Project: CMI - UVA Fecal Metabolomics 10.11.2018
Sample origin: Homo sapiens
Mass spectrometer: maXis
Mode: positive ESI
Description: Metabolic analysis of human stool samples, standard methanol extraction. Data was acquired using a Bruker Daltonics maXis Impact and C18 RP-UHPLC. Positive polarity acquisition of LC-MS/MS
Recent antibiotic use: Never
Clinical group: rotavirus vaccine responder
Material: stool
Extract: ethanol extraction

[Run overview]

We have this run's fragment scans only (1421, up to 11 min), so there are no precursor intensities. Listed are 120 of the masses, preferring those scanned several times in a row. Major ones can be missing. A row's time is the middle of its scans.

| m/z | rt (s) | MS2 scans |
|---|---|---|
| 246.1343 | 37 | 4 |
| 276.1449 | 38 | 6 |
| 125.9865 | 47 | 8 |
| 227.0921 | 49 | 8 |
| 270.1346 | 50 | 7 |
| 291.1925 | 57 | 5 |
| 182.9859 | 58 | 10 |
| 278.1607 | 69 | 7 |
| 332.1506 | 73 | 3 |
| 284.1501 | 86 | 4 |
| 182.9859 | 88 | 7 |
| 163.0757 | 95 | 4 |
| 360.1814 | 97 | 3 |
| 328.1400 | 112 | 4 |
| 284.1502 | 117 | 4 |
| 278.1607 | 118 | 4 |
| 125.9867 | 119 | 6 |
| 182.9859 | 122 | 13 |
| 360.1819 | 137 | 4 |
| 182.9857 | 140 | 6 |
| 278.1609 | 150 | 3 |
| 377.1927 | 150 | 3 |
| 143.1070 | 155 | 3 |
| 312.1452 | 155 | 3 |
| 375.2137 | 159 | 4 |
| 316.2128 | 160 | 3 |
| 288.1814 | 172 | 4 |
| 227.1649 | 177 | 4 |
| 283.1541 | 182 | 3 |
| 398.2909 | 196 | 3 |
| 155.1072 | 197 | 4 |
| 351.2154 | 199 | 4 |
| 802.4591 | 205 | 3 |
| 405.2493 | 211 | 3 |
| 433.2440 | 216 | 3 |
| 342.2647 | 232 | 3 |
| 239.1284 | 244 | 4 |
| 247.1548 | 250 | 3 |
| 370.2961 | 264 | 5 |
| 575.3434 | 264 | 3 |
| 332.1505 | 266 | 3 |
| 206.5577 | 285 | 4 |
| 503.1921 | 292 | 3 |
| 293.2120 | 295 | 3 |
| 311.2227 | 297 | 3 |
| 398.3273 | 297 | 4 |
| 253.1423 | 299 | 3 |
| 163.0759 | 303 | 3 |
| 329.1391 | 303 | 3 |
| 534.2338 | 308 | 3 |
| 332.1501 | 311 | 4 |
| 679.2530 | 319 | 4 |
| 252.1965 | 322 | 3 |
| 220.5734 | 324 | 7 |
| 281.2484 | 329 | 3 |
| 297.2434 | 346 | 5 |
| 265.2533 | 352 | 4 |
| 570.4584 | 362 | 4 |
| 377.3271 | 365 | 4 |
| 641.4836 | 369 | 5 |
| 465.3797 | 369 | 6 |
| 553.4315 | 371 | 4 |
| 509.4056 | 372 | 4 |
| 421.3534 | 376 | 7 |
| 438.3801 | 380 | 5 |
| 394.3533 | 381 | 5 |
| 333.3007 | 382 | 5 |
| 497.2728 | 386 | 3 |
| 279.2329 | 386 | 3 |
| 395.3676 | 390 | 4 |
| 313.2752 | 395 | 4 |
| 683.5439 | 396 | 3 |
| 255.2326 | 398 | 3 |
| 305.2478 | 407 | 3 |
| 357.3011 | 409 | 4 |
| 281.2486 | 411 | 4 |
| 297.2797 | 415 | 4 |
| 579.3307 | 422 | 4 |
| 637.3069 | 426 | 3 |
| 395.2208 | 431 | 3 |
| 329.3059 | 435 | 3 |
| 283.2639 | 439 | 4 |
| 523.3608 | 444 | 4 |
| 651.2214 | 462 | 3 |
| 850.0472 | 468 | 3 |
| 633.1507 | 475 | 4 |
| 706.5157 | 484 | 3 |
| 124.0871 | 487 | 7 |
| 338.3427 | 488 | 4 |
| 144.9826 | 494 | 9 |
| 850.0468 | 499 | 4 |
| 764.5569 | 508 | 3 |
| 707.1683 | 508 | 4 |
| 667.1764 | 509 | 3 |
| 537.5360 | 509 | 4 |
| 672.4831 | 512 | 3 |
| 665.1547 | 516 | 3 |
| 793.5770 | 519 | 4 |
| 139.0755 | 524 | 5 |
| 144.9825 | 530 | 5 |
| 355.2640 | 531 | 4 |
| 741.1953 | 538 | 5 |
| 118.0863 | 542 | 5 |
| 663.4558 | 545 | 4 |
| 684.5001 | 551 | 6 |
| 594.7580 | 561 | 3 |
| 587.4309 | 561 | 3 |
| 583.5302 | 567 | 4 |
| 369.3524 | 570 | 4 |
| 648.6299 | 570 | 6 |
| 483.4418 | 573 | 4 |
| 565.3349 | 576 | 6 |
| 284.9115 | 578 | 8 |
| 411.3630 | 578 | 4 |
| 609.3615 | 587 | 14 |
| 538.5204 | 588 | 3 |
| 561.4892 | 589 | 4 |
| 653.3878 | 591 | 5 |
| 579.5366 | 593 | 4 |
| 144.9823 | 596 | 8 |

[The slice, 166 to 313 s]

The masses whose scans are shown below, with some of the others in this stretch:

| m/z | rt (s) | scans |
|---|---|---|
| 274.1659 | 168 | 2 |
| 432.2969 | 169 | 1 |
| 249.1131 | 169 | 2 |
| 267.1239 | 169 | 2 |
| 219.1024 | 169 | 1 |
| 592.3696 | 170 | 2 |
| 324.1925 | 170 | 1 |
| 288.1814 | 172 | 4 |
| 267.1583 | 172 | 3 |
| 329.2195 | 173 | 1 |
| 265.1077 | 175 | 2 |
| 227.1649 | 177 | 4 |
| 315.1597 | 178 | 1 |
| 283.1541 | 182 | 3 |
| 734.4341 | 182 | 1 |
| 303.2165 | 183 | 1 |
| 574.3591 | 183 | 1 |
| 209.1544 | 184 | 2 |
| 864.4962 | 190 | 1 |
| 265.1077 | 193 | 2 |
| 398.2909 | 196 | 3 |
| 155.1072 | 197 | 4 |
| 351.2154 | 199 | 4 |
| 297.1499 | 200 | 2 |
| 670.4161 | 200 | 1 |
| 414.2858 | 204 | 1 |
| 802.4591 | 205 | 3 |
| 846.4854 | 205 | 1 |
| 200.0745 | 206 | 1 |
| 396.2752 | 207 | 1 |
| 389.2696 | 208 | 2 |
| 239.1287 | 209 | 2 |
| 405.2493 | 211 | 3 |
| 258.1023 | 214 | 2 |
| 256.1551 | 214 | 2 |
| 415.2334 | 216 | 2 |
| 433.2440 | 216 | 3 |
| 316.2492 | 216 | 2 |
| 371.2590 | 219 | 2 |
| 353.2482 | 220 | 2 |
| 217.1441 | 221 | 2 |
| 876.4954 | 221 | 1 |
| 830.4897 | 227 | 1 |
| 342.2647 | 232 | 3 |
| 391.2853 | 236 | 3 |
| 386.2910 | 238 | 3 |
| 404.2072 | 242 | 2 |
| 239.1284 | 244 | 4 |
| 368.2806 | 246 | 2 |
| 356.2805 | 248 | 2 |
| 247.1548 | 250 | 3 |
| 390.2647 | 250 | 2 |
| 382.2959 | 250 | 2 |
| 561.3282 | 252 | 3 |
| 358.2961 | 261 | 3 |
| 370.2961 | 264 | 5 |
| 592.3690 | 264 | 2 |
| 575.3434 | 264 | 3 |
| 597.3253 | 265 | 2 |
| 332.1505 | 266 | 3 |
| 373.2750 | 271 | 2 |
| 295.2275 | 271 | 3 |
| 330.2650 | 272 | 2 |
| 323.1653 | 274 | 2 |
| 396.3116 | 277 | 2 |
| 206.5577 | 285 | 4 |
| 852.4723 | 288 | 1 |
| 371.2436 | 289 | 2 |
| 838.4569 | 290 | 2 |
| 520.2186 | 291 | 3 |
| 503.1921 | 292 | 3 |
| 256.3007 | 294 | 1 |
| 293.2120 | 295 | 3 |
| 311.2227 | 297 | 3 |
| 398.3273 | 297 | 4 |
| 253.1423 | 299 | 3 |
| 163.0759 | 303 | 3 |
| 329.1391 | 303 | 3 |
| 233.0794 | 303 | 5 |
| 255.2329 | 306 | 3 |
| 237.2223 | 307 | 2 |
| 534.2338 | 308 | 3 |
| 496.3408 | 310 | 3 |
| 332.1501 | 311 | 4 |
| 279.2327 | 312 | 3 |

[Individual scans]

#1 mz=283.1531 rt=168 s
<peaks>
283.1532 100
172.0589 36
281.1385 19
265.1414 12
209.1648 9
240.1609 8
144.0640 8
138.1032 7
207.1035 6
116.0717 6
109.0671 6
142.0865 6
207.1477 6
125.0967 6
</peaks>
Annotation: Precursor loses H2O to 265.1414. Fragments with one fitting formula: 125.0967 C8H13O+. No confident formula. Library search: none.

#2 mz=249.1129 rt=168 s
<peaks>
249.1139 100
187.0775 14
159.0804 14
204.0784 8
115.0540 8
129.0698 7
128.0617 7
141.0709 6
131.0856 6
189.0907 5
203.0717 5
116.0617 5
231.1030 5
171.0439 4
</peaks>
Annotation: The ion is C14H17O4+.
Annotated peaks: 115.0540 C9H7+ | 116.0617 C9H8+• | 128.0617 C10H8+• | 129.0698 C10H9+ | 131.0856 C10H11+ | 141.0709 C11H9+ | 159.0804 C11H11O+ (loss of C3H6O3) | 171.0439 C11H7O2+ | 189.0907 C12H13O2+ (loss of C2H4O2) | 204.0784 C12H12O3+• | 231.1030 C14H15O3+ (loss of H2O) | 249.1139 C14H17O4+ precursor

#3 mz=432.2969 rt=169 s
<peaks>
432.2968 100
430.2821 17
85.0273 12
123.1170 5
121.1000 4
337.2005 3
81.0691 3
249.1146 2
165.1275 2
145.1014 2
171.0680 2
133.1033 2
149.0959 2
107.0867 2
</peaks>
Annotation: Fragments with one fitting formula: 165.1275 C11H17O+, 145.1014 C11H13+, 123.1170 C9H15+. No confident formula. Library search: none.

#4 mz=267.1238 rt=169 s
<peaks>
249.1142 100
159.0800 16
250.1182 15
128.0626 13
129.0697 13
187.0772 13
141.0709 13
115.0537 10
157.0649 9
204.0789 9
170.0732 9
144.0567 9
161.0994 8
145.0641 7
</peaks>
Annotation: Likely formula C14H18O5 ([M+H]+, ion C14H19O5+).

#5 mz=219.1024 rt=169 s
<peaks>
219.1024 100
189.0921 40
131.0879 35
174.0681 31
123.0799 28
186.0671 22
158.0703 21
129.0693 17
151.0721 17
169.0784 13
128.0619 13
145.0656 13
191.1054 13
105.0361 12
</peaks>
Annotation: The ion is C13H15O3+.

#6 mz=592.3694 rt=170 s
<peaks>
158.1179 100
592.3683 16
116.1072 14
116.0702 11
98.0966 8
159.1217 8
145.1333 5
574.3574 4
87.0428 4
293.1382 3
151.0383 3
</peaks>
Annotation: Fragments with one fitting formula: 158.1179 C8H16NO2+, 116.1072 C6H14NO+, 116.0702 C5H10NO2+, 98.0966 C6H12N+. No confident formula. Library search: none.

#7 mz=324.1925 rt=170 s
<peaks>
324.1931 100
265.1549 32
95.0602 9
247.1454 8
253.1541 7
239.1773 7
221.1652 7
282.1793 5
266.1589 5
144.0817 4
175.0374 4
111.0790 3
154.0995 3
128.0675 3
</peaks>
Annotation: Tentative composition C16H26N3O4+. This scan alone may not settle the call.
Annotated peaks: 95.0602 C5H7N2+ | 144.0817 C10H10N+ | 175.0374 C8H5N3O2+• | 221.1652 C13H21N2O+ | 247.1454 C14H19N2O2+ (loss of C2H7NO2) | 253.1541 C13H21N2O3+ (loss of C3H5NO) | 265.1549 C14H21N2O3+ (loss of C2H5NO) | 324.1931 C16H26N3O4+ precursor

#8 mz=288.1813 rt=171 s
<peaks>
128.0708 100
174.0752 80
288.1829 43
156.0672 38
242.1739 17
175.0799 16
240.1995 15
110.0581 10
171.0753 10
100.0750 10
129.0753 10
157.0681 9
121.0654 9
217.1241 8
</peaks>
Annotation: The ion is C14H26NO5+. This scan alone may not settle the call.

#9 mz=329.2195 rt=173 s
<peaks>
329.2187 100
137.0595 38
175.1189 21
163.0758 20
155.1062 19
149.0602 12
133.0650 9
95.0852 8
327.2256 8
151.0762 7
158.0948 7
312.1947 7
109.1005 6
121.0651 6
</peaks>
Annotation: Likely formula C15H28N4O4 ([M+H]+, ion C15H29N4O4+). Class: Carboxylic acids and derivatives.
Annotated peaks: 95.0852 C7H11+ | 109.1005 C8H13+ | 121.0651 C8H9O+ | 133.0650 C9H9O+ | 137.0595 C8H9O2+ | 149.0602 C9H9O2+ | 151.0762 C9H11O2+ | 155.1062 C9H15O2+ | 163.0758 C10H11O2+ | 175.1189 C6H15N4O2+ | 329.2187 C15H29N4O4+ precursor

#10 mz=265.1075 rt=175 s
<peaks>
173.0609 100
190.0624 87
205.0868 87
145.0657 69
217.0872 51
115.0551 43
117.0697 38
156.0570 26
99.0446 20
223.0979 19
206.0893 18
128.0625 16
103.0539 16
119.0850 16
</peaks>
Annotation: The ion is C14H17O5+.
Annotated peaks: 99.0446 C5H7O2+ | 103.0539 C8H7+ | 115.0551 C9H7+ | 117.0697 C9H9+ | 119.0850 C9H11+ | 128.0625 C10H8+• | 145.0657 C10H9O+ | 156.0570 C11H8O+• | 173.0609 C11H9O2+ (loss of C3H8O3) | 190.0624 C11H10O3+• | 205.0868 C12H13O3+ (loss of C2H4O2) | 217.0872 C13H13O3+ (loss of CH4O2)

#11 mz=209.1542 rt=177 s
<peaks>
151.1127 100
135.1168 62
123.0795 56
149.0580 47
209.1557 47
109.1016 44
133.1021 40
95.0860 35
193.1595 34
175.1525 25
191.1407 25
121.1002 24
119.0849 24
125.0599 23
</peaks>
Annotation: The ion is C13H21O2+.
Annotated peaks: 95.0860 C7H11+ | 109.1016 C8H13+ | 119.0849 C9H11+ (loss of C4H10O2) | 125.0599 C7H9O2+ (loss of C6H12) | 133.1021 C10H13+ (loss of C3H8O2) | 135.1168 C10H15+ (loss of C3H6O2) | 151.1127 C10H15O+ (loss of C3H6O) | 209.1557 C13H21O2+ precursor

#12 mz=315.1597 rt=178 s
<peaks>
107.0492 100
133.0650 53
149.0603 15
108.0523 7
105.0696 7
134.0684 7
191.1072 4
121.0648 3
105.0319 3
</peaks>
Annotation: Putatively Platyphyllonol (C19H22O4, [M+H]+): O=C(CCc1ccc(O)cc1)CC(O)CCc1ccc(O)cc1 Regioisomers cannot be ruled out by MS2.
Annotated peaks: 105.0696 C8H9+ | 107.0492 C7H7O+ hydroxybenzyl | 121.0648 C8H9O+ (piece *CCc1ccc(O)cc1) | 133.0650 C9H9O+

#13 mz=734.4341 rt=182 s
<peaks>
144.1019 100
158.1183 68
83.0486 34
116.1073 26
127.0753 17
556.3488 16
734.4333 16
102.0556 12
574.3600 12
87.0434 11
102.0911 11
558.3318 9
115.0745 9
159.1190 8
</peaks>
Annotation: Likely formula C36H63NO14 ([M+H]+, ion C36H64NO14+). Class: Organooxygen compounds.
Annotated peaks: 83.0486 C5H7O+ | 87.0434 C4H7O2+ | 102.0556 C4H8NO2+ | 102.0911 C5H12NO+ | 115.0745 C6H11O2+ | 116.1073 C6H14NO+ | 127.0753 C7H11O2+ | 144.1019 C7H14NO2+ | 158.1183 C8H16NO2+ | 556.3488 C29H50NO9+ | 574.3600 C29H52NO10+ | 734.4333 C36H64NO14+ precursor

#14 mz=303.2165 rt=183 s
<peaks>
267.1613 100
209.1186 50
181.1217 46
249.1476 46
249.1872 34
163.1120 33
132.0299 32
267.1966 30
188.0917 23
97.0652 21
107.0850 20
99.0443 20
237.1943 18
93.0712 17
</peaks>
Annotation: Fragments with one fitting formula: 99.0443 C5H7O2+, 97.0652 C6H9O+. No confident formula. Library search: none.

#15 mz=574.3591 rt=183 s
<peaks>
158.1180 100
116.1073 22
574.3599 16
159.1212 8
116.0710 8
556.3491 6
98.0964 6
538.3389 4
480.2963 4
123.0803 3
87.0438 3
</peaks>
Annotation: The ion is C29H52NO10+. Class: Organooxygen compounds.
Annotated peaks: 98.0964 C6H12N+ | 116.0710 C5H10NO2+ | 116.1073 C6H14NO+ | 158.1180 C8H16NO2+ | 538.3389 C29H48NO8+ (loss of 2 H2O) | 556.3491 C29H50NO9+ (loss of H2O) | 574.3599 C29H52NO10+ precursor

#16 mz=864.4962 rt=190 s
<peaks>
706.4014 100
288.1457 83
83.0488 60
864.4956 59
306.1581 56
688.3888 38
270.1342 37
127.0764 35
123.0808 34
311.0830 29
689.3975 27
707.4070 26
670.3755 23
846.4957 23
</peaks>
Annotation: Fragments with one fitting formula: 123.0808 C8H11O+. No confident formula. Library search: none.

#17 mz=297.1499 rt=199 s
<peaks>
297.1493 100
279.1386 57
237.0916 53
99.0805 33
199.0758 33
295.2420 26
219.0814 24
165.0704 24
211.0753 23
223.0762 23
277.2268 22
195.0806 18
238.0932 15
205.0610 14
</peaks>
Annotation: Tentative composition C19H21O3+.
Annotated peaks: 99.0805 C6H11O+ | 165.0704 C13H9+ | 195.0806 C14H11O+ | 199.0758 C13H11O2+ (loss of C6H10O) | 211.0753 C14H11O2+ (loss of C5H10O) | 219.0814 C16H11O+ | 223.0762 C15H11O2+ (loss of C4H10O) | 237.0916 C16H13O2+ (loss of C3H8O) | 279.1386 C19H19O2+ (loss of H2O) | 297.1493 C19H21O3+ precursor

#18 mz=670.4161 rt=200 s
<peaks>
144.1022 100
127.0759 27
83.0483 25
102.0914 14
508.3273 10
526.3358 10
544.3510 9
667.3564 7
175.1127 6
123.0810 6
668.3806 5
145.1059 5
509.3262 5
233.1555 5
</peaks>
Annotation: The ion is C35H60NO11+. Class: Organooxygen compounds.
Annotated peaks: 83.0483 C5H7O+ | 102.0914 C5H12NO+ | 123.0810 C8H11O+ | 127.0759 C7H11O2+ | 144.1022 C7H14NO2+ | 175.1127 C12H15O+ | 508.3273 C28H46NO7+ | 509.3262 C32H45O5+ | 544.3510 C28H50NO9+

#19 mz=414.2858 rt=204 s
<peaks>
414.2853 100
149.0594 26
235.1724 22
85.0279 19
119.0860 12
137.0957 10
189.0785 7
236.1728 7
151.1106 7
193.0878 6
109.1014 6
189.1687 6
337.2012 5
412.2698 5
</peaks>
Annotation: Lipid: CAR 15:2;O2 (C22H39NO6, [M+H]+).
Annotated peaks: 85.0279 C4H5O2+ | 109.1014 C8H13+ | 119.0860 C9H11+ | 137.0957 C9H13O+ | 149.0594 C9H9O2+ | 189.0785 C11H11NO2+• | 337.2012 C19H29O5+ | 414.2853 C22H40NO6+ precursor

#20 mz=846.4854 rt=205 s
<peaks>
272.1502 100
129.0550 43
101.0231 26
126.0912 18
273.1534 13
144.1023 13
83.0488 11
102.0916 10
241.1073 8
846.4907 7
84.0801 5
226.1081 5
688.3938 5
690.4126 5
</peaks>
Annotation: Fragments with one fitting formula: 144.1023 C7H14NO2+, 129.0550 C6H9O3+, 102.0916 C5H12NO+, 101.0231 C4H5O3+. No confident formula. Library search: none.

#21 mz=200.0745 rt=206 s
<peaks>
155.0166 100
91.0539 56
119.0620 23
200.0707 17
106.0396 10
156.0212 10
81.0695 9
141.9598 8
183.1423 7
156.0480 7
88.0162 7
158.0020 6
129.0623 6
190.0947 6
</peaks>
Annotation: The ion is C9H14NO2S+.
Annotated peaks: 81.0695 C6H9+ | 91.0539 C7H7+ | 155.0166 C7H7O2S+ (loss of C2H7N) | 156.0480 C7H10NOS+ (loss of C2H4O)

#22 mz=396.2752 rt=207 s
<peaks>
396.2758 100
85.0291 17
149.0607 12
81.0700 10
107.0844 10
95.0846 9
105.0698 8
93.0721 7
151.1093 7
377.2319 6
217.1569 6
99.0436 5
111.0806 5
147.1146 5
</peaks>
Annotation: acylcarnitine; CAR 15:3;O; C22H37NO5; [M+H]+.
Annotated peaks: 81.0700 C6H9+ | 85.0291 C4H5O2+ | 99.0436 C5H7O2+ | 105.0698 C8H9+ | 111.0806 C7H11O+ | 149.0607 C9H9O2+ | 396.2758 C22H38NO5+ precursor

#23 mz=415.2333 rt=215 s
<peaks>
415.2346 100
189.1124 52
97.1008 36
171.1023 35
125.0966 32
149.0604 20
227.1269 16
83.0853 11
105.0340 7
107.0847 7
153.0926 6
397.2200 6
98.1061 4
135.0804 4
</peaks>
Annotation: The ion is C21H35O8+.
Annotated peaks: 83.0853 C6H11+ | 97.1008 C7H13+ | 105.0340 C7H5O+ | 107.0847 C8H11+ | 125.0966 C8H13O+ | 135.0804 C9H11O+ | 149.0604 C9H9O2+ | 171.1023 C9H15O3+ | 189.1124 C9H17O4+ | 415.2346 C21H35O8+ precursor

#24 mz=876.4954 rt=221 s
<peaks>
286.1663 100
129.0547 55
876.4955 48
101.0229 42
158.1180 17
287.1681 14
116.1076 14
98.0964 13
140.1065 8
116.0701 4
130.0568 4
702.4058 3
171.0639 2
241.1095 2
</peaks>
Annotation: Fragments with one fitting formula: 158.1180 C8H16NO2+, 129.0547 C6H9O3+, 116.1076 C6H14NO+, 101.0229 C4H5O3+, 98.0964 C6H12N+. No confident formula. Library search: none.

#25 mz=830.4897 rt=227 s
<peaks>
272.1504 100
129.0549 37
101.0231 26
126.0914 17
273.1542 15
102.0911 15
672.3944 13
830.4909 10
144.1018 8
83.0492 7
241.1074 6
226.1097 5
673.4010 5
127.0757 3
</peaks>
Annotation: Fragments with one fitting formula: 129.0549 C6H9O3+, 126.0914 C7H12NO+, 101.0231 C4H5O3+, 83.0492 C5H7O+. No confident formula. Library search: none.

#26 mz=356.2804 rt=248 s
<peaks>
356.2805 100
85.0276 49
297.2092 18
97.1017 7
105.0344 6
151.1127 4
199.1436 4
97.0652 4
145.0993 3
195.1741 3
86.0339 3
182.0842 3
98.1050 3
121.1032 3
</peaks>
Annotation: The ion is C20H38NO4+. Class: Fatty Acyls.
Annotated peaks: 85.0276 C4H5O2+ | 97.0652 C6H9O+ | 97.1017 C7H13+ | 105.0344 C7H5O+ | 151.1127 C10H15O+ | 195.1741 C13H23O+ | 356.2805 C20H38NO4+ precursor

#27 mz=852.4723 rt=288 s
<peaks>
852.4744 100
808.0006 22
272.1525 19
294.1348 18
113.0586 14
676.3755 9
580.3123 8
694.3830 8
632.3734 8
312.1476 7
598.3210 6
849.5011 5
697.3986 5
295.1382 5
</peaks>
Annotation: Tentative composition C42H71NNaO15+. This ion alone may not settle the call.

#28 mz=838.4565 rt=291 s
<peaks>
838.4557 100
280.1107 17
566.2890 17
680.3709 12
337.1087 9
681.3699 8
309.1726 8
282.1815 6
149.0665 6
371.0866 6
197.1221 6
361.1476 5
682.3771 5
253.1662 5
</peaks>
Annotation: No confident formula. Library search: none.

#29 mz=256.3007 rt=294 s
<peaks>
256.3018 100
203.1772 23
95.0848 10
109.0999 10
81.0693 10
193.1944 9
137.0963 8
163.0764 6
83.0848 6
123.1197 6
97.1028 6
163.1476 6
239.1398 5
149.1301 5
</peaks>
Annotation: No confident formula. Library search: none.

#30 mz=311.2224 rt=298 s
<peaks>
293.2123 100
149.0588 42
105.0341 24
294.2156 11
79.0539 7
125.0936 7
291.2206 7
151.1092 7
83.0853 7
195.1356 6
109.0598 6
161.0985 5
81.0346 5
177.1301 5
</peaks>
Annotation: Likely formula C18H30O4 ([M+H]+, ion C18H31O4+).
Annotated peaks: 79.0539 C6H7+ | 83.0853 C6H11+ | 105.0341 C7H5O+ | 293.2123 C18H29O3+ (loss of H2O)

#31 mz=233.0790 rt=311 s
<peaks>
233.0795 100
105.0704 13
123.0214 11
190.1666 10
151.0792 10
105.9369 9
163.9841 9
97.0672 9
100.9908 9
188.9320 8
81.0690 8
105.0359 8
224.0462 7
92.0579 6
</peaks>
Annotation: [M+Na]+ of C11H14O4; best candidate, uncertain: COc1ccc(CCC(=O)O)cc1OC.

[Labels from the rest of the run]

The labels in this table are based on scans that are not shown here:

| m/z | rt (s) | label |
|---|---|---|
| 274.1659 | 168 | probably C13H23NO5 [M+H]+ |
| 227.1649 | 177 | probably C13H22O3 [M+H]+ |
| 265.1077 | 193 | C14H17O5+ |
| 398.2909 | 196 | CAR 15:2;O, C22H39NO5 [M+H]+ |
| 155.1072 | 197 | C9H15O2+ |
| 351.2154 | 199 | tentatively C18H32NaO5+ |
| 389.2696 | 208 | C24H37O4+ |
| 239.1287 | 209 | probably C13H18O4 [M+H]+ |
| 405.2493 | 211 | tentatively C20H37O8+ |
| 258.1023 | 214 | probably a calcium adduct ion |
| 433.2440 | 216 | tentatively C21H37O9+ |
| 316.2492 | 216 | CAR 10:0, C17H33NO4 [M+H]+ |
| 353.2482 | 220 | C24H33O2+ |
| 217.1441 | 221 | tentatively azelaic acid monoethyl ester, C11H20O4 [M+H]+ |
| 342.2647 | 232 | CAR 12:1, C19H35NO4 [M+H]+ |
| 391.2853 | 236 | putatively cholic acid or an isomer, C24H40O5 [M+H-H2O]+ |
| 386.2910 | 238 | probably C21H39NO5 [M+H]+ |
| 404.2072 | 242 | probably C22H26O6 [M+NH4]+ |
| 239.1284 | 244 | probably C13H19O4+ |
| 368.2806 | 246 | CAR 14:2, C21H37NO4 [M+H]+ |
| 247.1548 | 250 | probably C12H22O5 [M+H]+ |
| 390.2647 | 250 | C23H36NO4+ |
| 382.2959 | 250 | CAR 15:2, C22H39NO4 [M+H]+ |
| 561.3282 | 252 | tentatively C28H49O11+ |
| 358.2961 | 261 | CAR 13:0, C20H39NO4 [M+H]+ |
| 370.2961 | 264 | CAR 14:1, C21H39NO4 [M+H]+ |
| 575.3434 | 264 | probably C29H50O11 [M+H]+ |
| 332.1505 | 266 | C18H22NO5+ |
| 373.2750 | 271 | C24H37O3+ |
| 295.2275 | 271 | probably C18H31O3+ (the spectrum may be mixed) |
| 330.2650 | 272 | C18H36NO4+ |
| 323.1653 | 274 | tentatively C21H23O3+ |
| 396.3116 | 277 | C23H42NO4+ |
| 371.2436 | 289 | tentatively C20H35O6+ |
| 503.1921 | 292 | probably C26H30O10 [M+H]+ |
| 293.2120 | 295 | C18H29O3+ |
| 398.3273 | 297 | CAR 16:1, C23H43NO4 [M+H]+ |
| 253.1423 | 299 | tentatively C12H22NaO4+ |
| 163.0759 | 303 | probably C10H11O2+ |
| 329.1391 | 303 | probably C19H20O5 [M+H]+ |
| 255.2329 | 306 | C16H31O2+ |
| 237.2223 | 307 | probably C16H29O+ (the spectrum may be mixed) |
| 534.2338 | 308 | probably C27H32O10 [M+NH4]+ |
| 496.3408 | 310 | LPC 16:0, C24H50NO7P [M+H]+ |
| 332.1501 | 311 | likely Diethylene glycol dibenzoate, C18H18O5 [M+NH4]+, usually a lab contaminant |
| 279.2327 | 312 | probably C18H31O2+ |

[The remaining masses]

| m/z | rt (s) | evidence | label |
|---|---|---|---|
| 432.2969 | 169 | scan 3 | unknown |
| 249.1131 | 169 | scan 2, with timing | probably [M+H-H2O]+ of the molecule that gives 267.1239 (C14H18O5) |
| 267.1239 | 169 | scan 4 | probably C14H18O5 [M+H]+ |
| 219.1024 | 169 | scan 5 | probably C13H15O3+ |
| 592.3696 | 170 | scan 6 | unknown |
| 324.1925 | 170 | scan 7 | tentatively C16H26N3O4+ |
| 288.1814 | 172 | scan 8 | probably C14H26NO5+ |
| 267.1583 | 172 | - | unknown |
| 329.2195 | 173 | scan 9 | probably C15H28N4O4 [M+H]+ |
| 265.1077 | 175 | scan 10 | C14H17O5+ |
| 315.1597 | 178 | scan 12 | putatively Platyphyllonol, C19H22O4 [M+H]+ |
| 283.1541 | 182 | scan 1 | unknown |
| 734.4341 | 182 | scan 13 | probably C36H63NO14 [M+H]+ |
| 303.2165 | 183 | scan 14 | unknown |
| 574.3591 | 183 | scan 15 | C29H52NO10+ |
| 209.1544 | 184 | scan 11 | C13H21O2+ |
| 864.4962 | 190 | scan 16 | unknown |
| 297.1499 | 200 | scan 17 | tentatively C19H21O3+ |
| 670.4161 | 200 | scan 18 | C35H60NO11+ |
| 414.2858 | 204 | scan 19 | CAR 15:2;O2, C22H39NO6 [M+H]+ |
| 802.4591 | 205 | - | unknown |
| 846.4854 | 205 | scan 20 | unknown |
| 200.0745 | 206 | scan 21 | C9H14NO2S+ |
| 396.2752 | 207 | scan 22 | CAR 15:3;O, C22H37NO5 [M+H]+ |
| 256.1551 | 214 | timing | probably [M+NH4]+ of the molecule that gives 239.1287 (C13H18O4) |
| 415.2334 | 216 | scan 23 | C21H35O8+ |
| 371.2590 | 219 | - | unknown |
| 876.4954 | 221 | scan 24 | unknown |
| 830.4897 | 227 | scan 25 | unknown |
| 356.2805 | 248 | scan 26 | C20H38NO4+ |
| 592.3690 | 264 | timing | probably [M+NH4]+ of the molecule that gives 575.3434 (C29H50O11) |
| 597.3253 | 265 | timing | probably [M+Na]+ of the molecule that gives 575.3434 (C29H50O11) |
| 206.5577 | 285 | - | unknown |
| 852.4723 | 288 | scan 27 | tentatively C42H71NNaO15+ |
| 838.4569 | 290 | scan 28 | unknown |
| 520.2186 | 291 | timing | probably [M+NH4]+ of the molecule that gives 503.1921 (C26H30O10) |
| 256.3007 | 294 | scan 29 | unknown |
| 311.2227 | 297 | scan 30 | probably C18H30O4 [M+H]+ |
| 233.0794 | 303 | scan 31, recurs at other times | tentatively COc1ccc(CCC(=O)O)cc1OC, C11H14O4 [M+Na]+ (perhaps background, or a peak's tail) |

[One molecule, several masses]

- At 169 s, 2 masses probably come from one molecule, C14H18O5: 267.1239 [M+H]+ and 249.1131 [M+H-H2O]+.
- At 209 s, 2 masses probably come from one molecule, C13H18O4: 239.1287 [M+H]+ and 256.1551 [M+NH4]+.
- At 264 s, 3 masses probably come from one molecule, C29H50O11: 575.3434 [M+H]+, 597.3253 [M+Na]+ and 592.3690 [M+NH4]+.
- At 292 s, 2 masses probably come from one molecule, C26H30O10: 503.1921 [M+H]+ and 520.2186 [M+NH4]+.